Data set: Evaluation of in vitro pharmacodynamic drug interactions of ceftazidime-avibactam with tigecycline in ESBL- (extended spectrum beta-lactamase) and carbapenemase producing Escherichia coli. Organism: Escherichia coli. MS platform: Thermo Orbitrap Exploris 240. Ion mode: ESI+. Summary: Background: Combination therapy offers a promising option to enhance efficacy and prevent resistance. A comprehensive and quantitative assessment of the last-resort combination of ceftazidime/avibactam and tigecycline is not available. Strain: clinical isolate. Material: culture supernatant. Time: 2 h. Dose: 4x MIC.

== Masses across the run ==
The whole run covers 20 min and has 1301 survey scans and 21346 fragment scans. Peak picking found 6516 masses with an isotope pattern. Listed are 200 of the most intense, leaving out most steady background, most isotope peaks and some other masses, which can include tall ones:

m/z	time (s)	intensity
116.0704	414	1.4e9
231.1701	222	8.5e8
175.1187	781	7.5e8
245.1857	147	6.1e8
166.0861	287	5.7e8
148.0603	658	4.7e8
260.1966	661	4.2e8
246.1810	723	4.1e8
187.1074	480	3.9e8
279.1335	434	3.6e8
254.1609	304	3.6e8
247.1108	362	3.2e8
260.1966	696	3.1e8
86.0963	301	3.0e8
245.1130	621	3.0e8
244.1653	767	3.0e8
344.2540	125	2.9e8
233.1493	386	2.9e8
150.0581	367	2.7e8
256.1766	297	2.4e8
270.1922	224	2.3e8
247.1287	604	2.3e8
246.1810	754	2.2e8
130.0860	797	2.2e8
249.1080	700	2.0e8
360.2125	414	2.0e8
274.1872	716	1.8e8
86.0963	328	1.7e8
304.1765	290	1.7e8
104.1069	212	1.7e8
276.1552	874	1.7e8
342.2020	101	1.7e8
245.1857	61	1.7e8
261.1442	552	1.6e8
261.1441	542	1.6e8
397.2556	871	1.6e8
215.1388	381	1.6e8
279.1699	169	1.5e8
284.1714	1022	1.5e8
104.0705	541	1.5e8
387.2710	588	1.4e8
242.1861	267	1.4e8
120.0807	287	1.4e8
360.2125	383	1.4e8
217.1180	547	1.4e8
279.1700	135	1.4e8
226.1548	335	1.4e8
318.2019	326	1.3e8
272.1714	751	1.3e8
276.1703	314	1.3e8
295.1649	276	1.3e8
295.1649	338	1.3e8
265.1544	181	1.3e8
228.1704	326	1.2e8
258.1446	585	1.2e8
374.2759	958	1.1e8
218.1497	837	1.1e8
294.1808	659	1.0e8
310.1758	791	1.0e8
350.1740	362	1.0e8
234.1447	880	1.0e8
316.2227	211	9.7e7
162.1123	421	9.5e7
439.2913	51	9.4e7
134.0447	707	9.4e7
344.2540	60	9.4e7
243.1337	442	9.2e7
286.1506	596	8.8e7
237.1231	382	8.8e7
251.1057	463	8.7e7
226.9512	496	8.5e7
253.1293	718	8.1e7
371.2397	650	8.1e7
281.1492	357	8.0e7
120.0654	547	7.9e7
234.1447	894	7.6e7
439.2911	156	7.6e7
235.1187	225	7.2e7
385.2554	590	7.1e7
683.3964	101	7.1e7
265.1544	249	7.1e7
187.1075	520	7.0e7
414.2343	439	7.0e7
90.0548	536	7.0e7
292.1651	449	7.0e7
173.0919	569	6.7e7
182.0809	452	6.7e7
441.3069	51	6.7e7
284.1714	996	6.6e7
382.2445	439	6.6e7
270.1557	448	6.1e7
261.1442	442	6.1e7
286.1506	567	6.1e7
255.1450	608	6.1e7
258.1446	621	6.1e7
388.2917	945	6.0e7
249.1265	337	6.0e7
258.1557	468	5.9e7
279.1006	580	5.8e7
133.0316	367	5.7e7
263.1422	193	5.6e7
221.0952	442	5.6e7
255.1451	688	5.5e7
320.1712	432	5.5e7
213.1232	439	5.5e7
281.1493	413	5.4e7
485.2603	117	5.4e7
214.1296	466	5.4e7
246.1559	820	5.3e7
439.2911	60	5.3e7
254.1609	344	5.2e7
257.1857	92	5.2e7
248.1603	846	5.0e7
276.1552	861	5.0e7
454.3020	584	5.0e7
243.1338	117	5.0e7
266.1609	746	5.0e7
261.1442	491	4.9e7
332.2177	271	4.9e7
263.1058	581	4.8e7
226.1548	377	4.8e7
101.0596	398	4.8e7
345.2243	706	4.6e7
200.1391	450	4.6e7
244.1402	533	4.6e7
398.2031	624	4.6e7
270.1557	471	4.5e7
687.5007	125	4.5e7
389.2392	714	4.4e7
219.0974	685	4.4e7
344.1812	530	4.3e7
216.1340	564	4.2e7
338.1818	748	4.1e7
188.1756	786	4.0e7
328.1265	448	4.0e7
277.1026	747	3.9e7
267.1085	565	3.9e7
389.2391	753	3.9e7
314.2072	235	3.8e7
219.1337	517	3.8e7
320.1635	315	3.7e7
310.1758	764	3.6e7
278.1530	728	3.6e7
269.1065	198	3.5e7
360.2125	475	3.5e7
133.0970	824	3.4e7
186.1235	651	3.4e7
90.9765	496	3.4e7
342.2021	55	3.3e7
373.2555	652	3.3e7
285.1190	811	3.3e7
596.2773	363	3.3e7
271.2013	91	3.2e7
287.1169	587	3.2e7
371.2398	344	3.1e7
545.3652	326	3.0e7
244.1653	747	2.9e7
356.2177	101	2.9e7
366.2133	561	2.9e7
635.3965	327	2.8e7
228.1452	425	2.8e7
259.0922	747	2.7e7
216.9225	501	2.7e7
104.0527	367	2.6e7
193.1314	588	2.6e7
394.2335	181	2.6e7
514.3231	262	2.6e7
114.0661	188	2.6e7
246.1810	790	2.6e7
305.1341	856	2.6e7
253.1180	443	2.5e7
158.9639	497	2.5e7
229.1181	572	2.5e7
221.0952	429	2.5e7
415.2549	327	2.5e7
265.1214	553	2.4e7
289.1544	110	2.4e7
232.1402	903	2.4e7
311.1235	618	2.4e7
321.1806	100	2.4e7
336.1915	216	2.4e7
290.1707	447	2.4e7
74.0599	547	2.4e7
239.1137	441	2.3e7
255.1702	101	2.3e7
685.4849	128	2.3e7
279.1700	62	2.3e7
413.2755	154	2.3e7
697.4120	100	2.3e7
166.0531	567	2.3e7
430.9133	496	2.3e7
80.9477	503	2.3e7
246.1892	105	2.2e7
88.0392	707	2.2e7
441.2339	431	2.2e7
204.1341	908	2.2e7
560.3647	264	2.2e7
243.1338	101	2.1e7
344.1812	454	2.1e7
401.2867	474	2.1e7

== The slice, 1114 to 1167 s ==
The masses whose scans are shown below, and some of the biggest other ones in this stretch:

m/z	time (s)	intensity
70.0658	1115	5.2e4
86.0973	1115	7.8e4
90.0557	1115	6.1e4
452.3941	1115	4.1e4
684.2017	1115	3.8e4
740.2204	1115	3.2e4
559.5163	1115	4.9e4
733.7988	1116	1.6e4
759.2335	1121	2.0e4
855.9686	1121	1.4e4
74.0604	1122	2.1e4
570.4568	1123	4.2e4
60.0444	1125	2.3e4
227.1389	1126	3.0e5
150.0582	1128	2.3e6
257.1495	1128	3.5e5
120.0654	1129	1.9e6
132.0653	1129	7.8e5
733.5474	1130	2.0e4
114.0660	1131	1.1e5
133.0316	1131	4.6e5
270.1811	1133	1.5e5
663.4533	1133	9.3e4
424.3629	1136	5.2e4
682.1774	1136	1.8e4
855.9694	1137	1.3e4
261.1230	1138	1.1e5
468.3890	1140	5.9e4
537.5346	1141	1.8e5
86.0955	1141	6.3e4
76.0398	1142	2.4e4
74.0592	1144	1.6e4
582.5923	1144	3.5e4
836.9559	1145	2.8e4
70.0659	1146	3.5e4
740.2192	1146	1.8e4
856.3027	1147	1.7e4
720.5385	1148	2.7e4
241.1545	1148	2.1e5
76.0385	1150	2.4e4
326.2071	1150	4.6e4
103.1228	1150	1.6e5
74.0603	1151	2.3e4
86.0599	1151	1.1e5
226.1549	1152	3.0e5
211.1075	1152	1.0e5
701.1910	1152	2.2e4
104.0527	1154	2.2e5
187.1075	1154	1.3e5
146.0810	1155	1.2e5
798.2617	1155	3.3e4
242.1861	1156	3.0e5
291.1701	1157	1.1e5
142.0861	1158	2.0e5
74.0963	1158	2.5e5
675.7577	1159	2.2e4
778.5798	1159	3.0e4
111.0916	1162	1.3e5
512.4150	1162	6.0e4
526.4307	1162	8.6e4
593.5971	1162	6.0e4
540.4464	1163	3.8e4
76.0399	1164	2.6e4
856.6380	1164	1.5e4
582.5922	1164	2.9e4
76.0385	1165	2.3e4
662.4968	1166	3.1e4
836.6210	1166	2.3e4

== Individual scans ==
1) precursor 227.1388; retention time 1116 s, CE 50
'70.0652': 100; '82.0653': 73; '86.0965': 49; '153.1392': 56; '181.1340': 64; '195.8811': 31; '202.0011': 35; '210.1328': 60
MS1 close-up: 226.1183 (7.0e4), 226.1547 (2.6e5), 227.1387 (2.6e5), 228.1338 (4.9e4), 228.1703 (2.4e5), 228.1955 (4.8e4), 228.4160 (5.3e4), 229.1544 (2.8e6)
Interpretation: C11H19N2O3+; most likely C11H18N2O3 as [M+H]+. No structure assigned. Estimated probability 0.91.
Assigned peaks: 70.0652 = C4H8N+; 82.0653 = C5H8N+; 86.0965 = C5H12N+; 153.1392 = C9H17N2+; 181.1340 = C10H17N2O+

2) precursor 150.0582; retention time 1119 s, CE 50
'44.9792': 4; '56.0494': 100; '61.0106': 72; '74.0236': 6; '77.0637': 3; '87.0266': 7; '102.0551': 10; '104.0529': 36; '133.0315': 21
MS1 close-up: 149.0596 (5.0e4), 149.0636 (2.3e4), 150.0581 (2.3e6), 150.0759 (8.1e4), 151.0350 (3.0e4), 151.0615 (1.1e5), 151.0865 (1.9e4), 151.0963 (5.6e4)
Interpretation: [M+H]+, C5H11NO2S, CSCCC(N)C(=O)O, Methionine [level 2].
Assigned peaks: 44.9792 = CHS+; 56.0494 = C3H6N+; 61.0106 = C2H5S+; 87.0266 = C4H7S+; 102.0551 = C4H8NO2+; 104.0529 = C4H10NS+; 133.0315 = C5H9O2S+

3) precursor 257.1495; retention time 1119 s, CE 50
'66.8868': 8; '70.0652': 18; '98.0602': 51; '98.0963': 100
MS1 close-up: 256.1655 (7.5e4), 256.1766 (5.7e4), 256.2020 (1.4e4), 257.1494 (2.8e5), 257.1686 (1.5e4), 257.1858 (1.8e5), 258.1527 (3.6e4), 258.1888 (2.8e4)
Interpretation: Composition C12H21N2O4+; not identified further. Estimated probability 0.90.
Assigned peaks: 70.0652 = C4H8N+; 98.0602 = C5H8NO+; 98.0963 = C6H12N+

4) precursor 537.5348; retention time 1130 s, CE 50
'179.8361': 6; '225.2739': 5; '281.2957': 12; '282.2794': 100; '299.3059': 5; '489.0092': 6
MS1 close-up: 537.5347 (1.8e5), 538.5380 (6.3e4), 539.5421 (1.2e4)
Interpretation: C34H69N2O2+; most likely C34H68N2O2 as [M+H]+. No structure assigned. Estimated probability 0.97.
Assigned peaks: 281.2957 = C18H37N2+; 282.2794 = C18H36NO+; 299.3059 = C18H39N2O+
Possible structures for C34H68N2O2 [M+H]+ (probability): N-[2-(hexadecanoylamino)ethyl]hexadecanamide, CCCCCCCCCCCCCCCC(=O)NCCNC(=O)CCCCCCCCCCCCCCC (55%); 2-hexyl-N-[2-(2-hexyldecanoylamino)ethyl]decanamide, CCCCCCCCC(CCCCCC)C(=O)NCCNC(=O)C(CCCCCC)CCCCCCCC (4%); none of these (41%)

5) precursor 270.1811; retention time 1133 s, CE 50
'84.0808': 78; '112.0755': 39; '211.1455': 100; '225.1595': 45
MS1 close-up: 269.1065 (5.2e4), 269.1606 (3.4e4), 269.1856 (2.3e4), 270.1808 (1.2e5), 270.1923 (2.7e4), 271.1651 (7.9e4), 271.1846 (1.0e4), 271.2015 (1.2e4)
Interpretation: Composition C13H24N3O3+; not identified further. This scan alone may not settle the call. Estimated probability 0.92.
Assigned peaks: 84.0808 = C5H10N+; 112.0755 = C6H10NO+; 225.1595 = C12H21N2O2+

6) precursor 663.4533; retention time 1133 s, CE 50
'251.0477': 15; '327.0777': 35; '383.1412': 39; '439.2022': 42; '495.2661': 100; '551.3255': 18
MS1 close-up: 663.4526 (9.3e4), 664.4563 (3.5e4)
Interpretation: Likely Tris(2,4-di-tert-butylphenyl)phosphate, CC(C)(C)c1ccc(OP(=O)(Oc2ccc(C(C)(C)C)cc2C(C)(C)C)Oc2ccc(C(C)(C)C)cc2C(C)(C)C)c(C(C)(C)C)c1 or a close isomer (C42H63O4P, [M+H]+). Estimated probability 0.77.
Assigned peaks: 327.0777 = C18H16O4P+; 383.1412 = C22H24O4P+; 439.2022 = C26H32O4P+; 495.2661 = C30H40O4P+
Possible structures for C42H63O4P [M+H]+ (probability): Tris(2,4-di-tert-butylphenyl)phosphate, CC(C)(C)c1ccc(OP(=O)(Oc2ccc(C(C)(C)C)cc2C(C)(C)C)Oc2ccc(C(C)(C)C)cc2C(C)(C)C)c(C(C)(C)C)c1 (30%); tris(3,5-ditert-butylphenyl) phosphate, CC(C)(C)c1cc(OP(=O)(Oc2cc(C(C)(C)C)cc(C(C)(C)C)c2)Oc2cc(C(C)(C)C)cc(C(C)(C)C)c2)cc(C(C)(C)C)c1 (5%); tris[2-(2,4,4-trimethylpentan-2-yl)phenyl] phosphate, CC(C)(C)CC(C)(C)c1ccccc1OP(=O)(Oc1ccccc1C(C)(C)CC(C)(C)C)Oc1ccccc1C(C)(C)CC(C)(C)C (5%); none of these (60%)

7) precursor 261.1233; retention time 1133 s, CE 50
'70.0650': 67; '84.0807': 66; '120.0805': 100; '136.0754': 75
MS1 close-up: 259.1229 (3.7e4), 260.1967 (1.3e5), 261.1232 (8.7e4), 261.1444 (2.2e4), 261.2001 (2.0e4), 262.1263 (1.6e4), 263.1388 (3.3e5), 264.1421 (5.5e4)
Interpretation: Tentatively cyclo(tyrosyl-prolyl), O=C1NC(Cc2ccc(O)cc2)C(=O)N2CCCC12 or a related isomer (C14H16N2O3, [M+H]+). Estimated probability 0.58.
Assigned peaks: 70.0650 = C4H8N+; 84.0807 = C5H10N+; 120.0805 = C8H10N+; 136.0754 = C8H10NO+

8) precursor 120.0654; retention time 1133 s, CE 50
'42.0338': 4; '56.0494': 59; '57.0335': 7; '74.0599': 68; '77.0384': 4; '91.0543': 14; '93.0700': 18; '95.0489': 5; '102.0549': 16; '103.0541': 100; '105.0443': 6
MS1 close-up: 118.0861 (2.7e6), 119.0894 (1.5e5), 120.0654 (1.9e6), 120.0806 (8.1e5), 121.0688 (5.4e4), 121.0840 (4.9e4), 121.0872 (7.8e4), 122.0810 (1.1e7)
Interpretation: Composition C4H10NO3+; not identified further. Estimated probability 1.00. Likely class: Carboxylic acids and derivatives.
Assigned peaks: 42.0338 = C2H4N+; 56.0494 = C3H6N+; 57.0335 = C3H5O+; 74.0599 = C3H8NO+; 102.0549 = C4H8NO2+

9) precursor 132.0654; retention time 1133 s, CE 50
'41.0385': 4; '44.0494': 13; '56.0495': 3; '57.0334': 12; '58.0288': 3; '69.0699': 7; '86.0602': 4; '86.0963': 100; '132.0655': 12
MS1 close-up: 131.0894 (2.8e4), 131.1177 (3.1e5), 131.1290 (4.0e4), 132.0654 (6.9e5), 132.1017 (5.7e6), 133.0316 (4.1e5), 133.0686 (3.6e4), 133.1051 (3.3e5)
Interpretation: Composition C5H10NO3+; not identified further. Some main peaks are unassigned, so the spectrum may be mixed. The spectrum may be mixed.

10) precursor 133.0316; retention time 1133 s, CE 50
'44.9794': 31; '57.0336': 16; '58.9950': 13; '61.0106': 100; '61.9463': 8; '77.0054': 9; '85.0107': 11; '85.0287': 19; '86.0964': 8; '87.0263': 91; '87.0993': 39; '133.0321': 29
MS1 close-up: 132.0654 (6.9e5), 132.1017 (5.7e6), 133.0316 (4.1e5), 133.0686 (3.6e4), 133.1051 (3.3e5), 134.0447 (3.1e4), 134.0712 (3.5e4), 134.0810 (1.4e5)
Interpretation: C5H9O2S+; most likely C5H8O2S as [M+H]+. No structure assigned. Estimated probability 0.73. The spectrum may be mixed.
Assigned peaks: 44.9794 = CHS+; 57.0336 = C3H5O+; 58.9950 = C2H3S+; 61.0106 = C2H5S+; 77.0054 = C2H5OS+; 85.0107 = C4H5S+; 85.0287 = C4H5O2+; 87.0263 = C4H7S+; 133.0321 = C5H9O2S+ (precursor)
Possible structures for C5H8O2S [M+H]+ (probability): 3-methylsulfanyloxolan-2-one, CSC1CCOC1=O (19%); none of these (81%)

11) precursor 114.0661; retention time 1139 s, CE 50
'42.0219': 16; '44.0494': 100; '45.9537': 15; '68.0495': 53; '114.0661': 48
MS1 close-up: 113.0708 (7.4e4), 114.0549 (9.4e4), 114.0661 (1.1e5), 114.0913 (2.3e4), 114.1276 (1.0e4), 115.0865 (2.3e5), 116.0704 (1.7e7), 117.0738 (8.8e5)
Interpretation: C4H8N3O+; most likely C4H7N3O as [M+H]+. No structure assigned. Estimated probability 0.90.
Assigned peaks: 44.0494 = C2H6N+; 114.0661 = C4H8N3O+ (precursor)
Possible structures for C4H7N3O [M+H]+ (probability): Creatinine, CN1CC(=O)NC1=N (34%); none of these (66%)

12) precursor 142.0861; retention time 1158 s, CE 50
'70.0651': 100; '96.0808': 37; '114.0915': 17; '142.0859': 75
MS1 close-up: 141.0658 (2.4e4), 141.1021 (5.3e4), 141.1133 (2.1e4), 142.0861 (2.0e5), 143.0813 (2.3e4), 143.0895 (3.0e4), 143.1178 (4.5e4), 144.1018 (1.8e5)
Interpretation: Composition C7H12NO2+; not identified further. Estimated probability 1.00.
Assigned peaks: 70.0651 = C4H8N+; 96.0808 = C6H10N+; 114.0915 = C6H12NO+; 142.0859 = C7H12NO2+ (precursor)
Possible structures for C7H11NO2 [M+H]+ (probability): CC1OC(=O)C2CCCN12 (18%); none of these (82%)

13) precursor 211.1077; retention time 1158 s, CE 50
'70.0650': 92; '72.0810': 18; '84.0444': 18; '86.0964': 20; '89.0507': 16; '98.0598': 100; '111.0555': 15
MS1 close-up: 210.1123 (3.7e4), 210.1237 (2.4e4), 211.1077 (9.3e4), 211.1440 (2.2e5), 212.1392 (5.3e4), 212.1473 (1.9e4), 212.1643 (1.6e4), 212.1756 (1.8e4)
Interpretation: Composition C10H15N2O3+; not identified further. Estimated probability 0.99.
Assigned peaks: 70.0650 = C4H8N+; 72.0810 = C4H10N+; 84.0444 = C4H6NO+; 86.0964 = C5H12N+; 98.0598 = C5H8NO+; 111.0555 = C5H7N2O+
Possible structures for C10H14N2O3 [M+H]+ (probability): Cyclic-Pro-hyp, O=C1C2CC(O)CN2C(=O)C2CCCN12 (10%); none of these (90%)

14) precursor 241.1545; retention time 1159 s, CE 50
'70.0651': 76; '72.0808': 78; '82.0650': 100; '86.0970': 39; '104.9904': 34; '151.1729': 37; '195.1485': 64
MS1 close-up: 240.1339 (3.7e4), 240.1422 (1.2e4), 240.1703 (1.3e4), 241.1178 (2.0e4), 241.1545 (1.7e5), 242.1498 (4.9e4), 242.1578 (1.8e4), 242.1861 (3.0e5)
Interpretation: Composition C12H21N2O3+; not identified further. Estimated probability 1.00.
Assigned peaks: 70.0651 = C4H8N+; 72.0808 = C4H10N+; 82.0650 = C5H8N+; 86.0970 = C5H12N+; 195.1485 = C11H19N2O+

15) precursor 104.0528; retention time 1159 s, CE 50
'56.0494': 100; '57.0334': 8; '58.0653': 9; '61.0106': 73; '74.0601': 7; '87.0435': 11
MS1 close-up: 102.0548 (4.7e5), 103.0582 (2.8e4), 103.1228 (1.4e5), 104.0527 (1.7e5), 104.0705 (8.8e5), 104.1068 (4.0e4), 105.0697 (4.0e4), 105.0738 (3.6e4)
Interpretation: Composition C4H10NS+; not identified further. May be an in-source fragment. Estimated probability 1.00.
Assigned peaks: 56.0494 = C3H6N+; 58.0653 = C3H8N+; 61.0106 = C2H5S+

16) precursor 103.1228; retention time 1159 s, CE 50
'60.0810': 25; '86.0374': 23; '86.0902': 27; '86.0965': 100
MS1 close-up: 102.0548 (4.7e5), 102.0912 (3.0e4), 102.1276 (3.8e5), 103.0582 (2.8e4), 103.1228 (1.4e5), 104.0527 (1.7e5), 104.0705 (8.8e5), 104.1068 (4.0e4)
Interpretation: C5H15N2+; most likely C5H14N2 as [M+H]+. No structure assigned. Estimated probability 0.93. Likely class: Organonitrogen compounds.
Assigned peaks: 60.0810 = C3H10N+; 86.0965 = C5H12N+
Possible structures for C5H14N2 [M+H]+ (probability): N-Isopropylethylenediamine, CC(C)NCCN (35%); Cadaverine, NCCCCCN (11%); 1-N'-ethyl-1-N'-methylethane-1,1-diamine, CCN(C)C(C)N (6%); Dimethylaminopropylamine, CN(C)CCCN (5%); none of these (43%)

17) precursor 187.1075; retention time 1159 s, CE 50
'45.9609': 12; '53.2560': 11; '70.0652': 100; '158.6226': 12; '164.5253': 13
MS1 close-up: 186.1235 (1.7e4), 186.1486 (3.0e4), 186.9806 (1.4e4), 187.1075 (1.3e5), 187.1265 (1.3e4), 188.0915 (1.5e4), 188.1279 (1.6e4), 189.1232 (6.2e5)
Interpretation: C8H15N2O3+; most likely C8H14N2O3 as [M+H]+. No structure assigned. This scan alone may not settle the call. Estimated probability 0.72.
Assigned peaks: 70.0652 = C4H8N+
Possible structures for C8H14N2O3 [M+H]+ (probability): Alanyl-proline, CC(N)C(=O)N1CCCC1C(=O)O (10%); Methyl prolylglycinate, COC(=O)CNC(=O)C1CCCN1 (5%); none of these (85%)

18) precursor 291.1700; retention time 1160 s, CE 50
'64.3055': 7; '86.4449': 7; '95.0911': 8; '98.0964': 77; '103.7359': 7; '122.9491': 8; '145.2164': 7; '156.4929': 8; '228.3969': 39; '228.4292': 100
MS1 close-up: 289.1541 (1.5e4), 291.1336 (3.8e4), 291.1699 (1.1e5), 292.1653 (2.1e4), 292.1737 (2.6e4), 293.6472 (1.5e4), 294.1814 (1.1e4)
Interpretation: C16H23N2O3+; most likely C16H22N2O3 as [M+H]+. No structure assigned. Some main peaks are unassigned, so the spectrum may be mixed.

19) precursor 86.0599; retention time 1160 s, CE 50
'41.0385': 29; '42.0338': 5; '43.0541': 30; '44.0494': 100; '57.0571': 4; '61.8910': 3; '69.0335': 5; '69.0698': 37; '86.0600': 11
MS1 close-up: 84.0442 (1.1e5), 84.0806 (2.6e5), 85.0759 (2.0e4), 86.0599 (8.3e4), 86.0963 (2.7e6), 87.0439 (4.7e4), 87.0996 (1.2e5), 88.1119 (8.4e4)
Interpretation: C4H8NO+; most likely C4H7NO as [M+H]+. No structure assigned. Estimated probability 0.90.
Assigned peaks: 41.0385 = C3H5+; 42.0338 = C2H4N+; 43.0541 = C3H7+; 44.0494 = C2H6N+; 69.0335 = C4H5O+; 86.0600 = C4H8NO+ (precursor)
Possible structures for C4H7NO [M+H]+ (probability): pyrrolidin-3-one, O=C1CCNC1 (10%); 2-methylazetidin-3-one, CC1NCC1=O (3%); none of these (87%)

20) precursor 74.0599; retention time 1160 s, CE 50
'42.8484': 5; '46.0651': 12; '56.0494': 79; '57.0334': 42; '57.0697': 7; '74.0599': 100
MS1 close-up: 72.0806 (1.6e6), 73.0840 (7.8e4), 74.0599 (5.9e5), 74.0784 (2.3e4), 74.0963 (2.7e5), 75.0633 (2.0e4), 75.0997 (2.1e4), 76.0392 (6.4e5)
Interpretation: C3H8NO+; most likely C3H7NO as [M+H]+. No structure assigned. Estimated probability 0.89.
Assigned peaks: 46.0651 = C2H8N+; 56.0494 = C3H6N+; 57.0334 = C3H5O+; 74.0599 = C3H8NO+ (precursor)
Possible structures for C3H7NO [M+H]+ (probability): Aminoacetone, CC(=O)CN (39%); Propanamide, CCC(N)=O (9%); 2-aminoprop-2-en-1-ol, C=C(N)CO (3%); none of these (49%)

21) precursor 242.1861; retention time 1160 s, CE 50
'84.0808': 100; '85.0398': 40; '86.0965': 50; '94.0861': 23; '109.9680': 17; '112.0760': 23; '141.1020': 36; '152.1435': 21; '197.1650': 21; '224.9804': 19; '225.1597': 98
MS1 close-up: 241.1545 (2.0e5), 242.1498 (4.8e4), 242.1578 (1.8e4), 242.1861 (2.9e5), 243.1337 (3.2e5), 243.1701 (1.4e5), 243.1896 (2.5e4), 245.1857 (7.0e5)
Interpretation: C12H24N3O2+; most likely C12H23N3O2 as [M+H]+. No structure assigned. Estimated probability 0.73.
Assigned peaks: 84.0808 = C5H10N+; 85.0398 = C3H5N2O+; 86.0965 = C5H12N+; 112.0760 = C6H10NO+; 141.1020 = C7H13N2O+; 152.1435 = C10H18N+; 197.1650 = C11H21N2O+; 225.1597 = C12H21N2O2+
Possible structures for C12H23N3O2 [M+H]+ (probability): 3-(4-aminobutyl)-6-(2-methylpropyl)piperazine-2,5-dione, CC(C)CC1NC(=O)C(CCCCN)NC1=O (34%); 3-(4-aminobutyl)-6-[(2S)-butan-2-yl]piperazine-2,5-dione, CCC(C)C1NC(=O)C(CCCCN)NC1=O (in silico) (12%); none of these (54%)

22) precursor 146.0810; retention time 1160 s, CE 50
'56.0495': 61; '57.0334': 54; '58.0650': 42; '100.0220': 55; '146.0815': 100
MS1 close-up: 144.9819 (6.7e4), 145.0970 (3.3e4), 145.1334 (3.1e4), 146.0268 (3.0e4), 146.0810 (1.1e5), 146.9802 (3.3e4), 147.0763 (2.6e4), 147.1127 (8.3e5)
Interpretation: Composition C6H12NO3+; not identified further. Estimated probability 1.00.
Assigned peaks: 56.0495 = C3H6N+; 57.0334 = C3H5O+; 58.0650 = C3H8N+; 146.0815 = C6H12NO3+ (precursor)

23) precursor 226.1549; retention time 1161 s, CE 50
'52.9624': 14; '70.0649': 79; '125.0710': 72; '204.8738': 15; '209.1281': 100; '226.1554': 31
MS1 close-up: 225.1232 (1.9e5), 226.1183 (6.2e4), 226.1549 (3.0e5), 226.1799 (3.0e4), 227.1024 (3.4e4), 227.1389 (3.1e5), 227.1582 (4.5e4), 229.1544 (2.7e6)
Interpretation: Composition C11H20N3O2+; not identified further. Estimated probability 0.97.
Assigned peaks: 70.0649 = C4H8N+; 125.0710 = C6H9N2O+; 209.1281 = C11H17N2O2+; 226.1554 = C11H20N3O2+ (precursor)

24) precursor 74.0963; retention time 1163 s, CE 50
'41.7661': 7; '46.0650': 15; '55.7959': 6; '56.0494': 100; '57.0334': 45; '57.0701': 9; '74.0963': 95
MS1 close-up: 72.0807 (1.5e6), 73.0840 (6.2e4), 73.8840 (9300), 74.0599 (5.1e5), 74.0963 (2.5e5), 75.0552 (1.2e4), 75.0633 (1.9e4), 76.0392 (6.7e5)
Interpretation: C4H12N+; most likely C4H11N as [M+H]+. No structure assigned. The spectrum may be mixed.

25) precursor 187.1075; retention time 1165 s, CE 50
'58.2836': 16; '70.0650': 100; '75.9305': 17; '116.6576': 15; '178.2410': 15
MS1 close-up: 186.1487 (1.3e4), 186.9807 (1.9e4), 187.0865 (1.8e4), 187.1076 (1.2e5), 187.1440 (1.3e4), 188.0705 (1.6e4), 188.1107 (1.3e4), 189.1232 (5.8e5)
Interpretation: Composition C8H15N2O3+; not identified further. This scan alone may not settle the call. Estimated probability 0.97.
Assigned peaks: 70.0650 = C4H8N+
Possible structures for C8H14N2O3 [M+H]+ (probability): Alanyl-proline, CC(N)C(=O)N1CCCC1C(=O)O (11%); Methyl prolylglycinate, COC(=O)CNC(=O)C1CCCN1 (5%); none of these (84%)

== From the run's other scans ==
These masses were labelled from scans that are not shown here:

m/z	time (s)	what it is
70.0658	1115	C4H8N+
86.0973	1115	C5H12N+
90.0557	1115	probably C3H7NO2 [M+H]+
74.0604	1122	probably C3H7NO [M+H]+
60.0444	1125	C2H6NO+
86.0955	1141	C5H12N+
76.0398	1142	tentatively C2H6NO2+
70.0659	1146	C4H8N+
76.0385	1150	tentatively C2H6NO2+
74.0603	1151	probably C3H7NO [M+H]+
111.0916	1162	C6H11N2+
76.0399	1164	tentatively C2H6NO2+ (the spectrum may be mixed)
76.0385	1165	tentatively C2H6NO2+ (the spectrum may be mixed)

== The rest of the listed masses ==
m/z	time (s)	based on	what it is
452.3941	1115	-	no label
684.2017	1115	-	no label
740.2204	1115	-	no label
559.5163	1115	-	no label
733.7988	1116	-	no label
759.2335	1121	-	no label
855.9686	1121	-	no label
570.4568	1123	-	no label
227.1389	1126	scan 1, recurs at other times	probably C11H18N2O3 [M+H]+ (perhaps background, or a peak's tail)
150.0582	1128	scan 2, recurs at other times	putatively Methionine, C5H11NO2S [M+H]+ (perhaps background, or a peak's tail)
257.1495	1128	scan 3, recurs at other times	C12H21N2O4+ (perhaps background, or a peak's tail)
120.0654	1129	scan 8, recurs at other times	C4H10NO3+ (perhaps background, or a peak's tail)
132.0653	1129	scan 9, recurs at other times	probably C5H10NO3+ (the spectrum may be mixed) (perhaps background, or a peak's tail)
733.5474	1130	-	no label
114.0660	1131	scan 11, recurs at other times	probably C4H7N3O [M+H]+ (perhaps background, or a peak's tail)
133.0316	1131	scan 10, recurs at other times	probably C5H8O2S [M+H]+ (the spectrum may be mixed) (perhaps background, or a peak's tail)
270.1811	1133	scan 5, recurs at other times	probably C13H24N3O3+ (perhaps background, or a peak's tail)
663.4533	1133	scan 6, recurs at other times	likely Tris(2,4-di-tert-butylphenyl)phosphate or an isomer, C42H63O4P [M+H]+, usually a lab contaminant (perhaps background, or a peak's tail)
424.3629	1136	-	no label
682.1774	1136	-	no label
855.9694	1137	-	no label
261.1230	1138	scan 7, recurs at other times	tentatively cyclo(tyrosyl-prolyl) or an isomer, C14H16N2O3 [M+H]+ (perhaps background, or a peak's tail)
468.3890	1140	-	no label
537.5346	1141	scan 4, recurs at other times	probably C34H68N2O2 [M+H]+ (perhaps background, or a peak's tail)
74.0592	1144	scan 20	probably C3H7NO [M+H]+
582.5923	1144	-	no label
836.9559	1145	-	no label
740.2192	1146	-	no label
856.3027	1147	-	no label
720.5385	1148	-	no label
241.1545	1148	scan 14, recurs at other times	C12H21N2O3+ (perhaps background, or a peak's tail)
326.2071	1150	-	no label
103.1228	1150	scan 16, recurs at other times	probably C5H14N2 [M+H]+ (perhaps background, or a peak's tail)
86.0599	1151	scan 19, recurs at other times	probably C4H7NO [M+H]+ (perhaps background, or a peak's tail)
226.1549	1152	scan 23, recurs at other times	C11H20N3O2+ (perhaps background, or a peak's tail)
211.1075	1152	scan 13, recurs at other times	C10H15N2O3+ (perhaps background, or a peak's tail)
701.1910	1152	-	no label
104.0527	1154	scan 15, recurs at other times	C4H10NS+ (perhaps background, or a peak's tail)
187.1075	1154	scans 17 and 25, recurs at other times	probably C8H14N2O3 [M+H]+ (perhaps background, or a peak's tail)
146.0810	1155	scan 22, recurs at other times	C6H12NO3+ (perhaps background, or a peak's tail)
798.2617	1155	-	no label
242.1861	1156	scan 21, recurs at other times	probably C12H23N3O2 [M+H]+ (perhaps background, or a peak's tail)
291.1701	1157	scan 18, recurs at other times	probably C16H22N2O3 [M+H]+ (the spectrum may be mixed) (perhaps background, or a peak's tail)
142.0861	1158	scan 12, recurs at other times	C7H12NO2+ (perhaps background, or a peak's tail)
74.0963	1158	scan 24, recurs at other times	probably C4H11N [M+H]+ (the spectrum may be mixed) (perhaps background, or a peak's tail)
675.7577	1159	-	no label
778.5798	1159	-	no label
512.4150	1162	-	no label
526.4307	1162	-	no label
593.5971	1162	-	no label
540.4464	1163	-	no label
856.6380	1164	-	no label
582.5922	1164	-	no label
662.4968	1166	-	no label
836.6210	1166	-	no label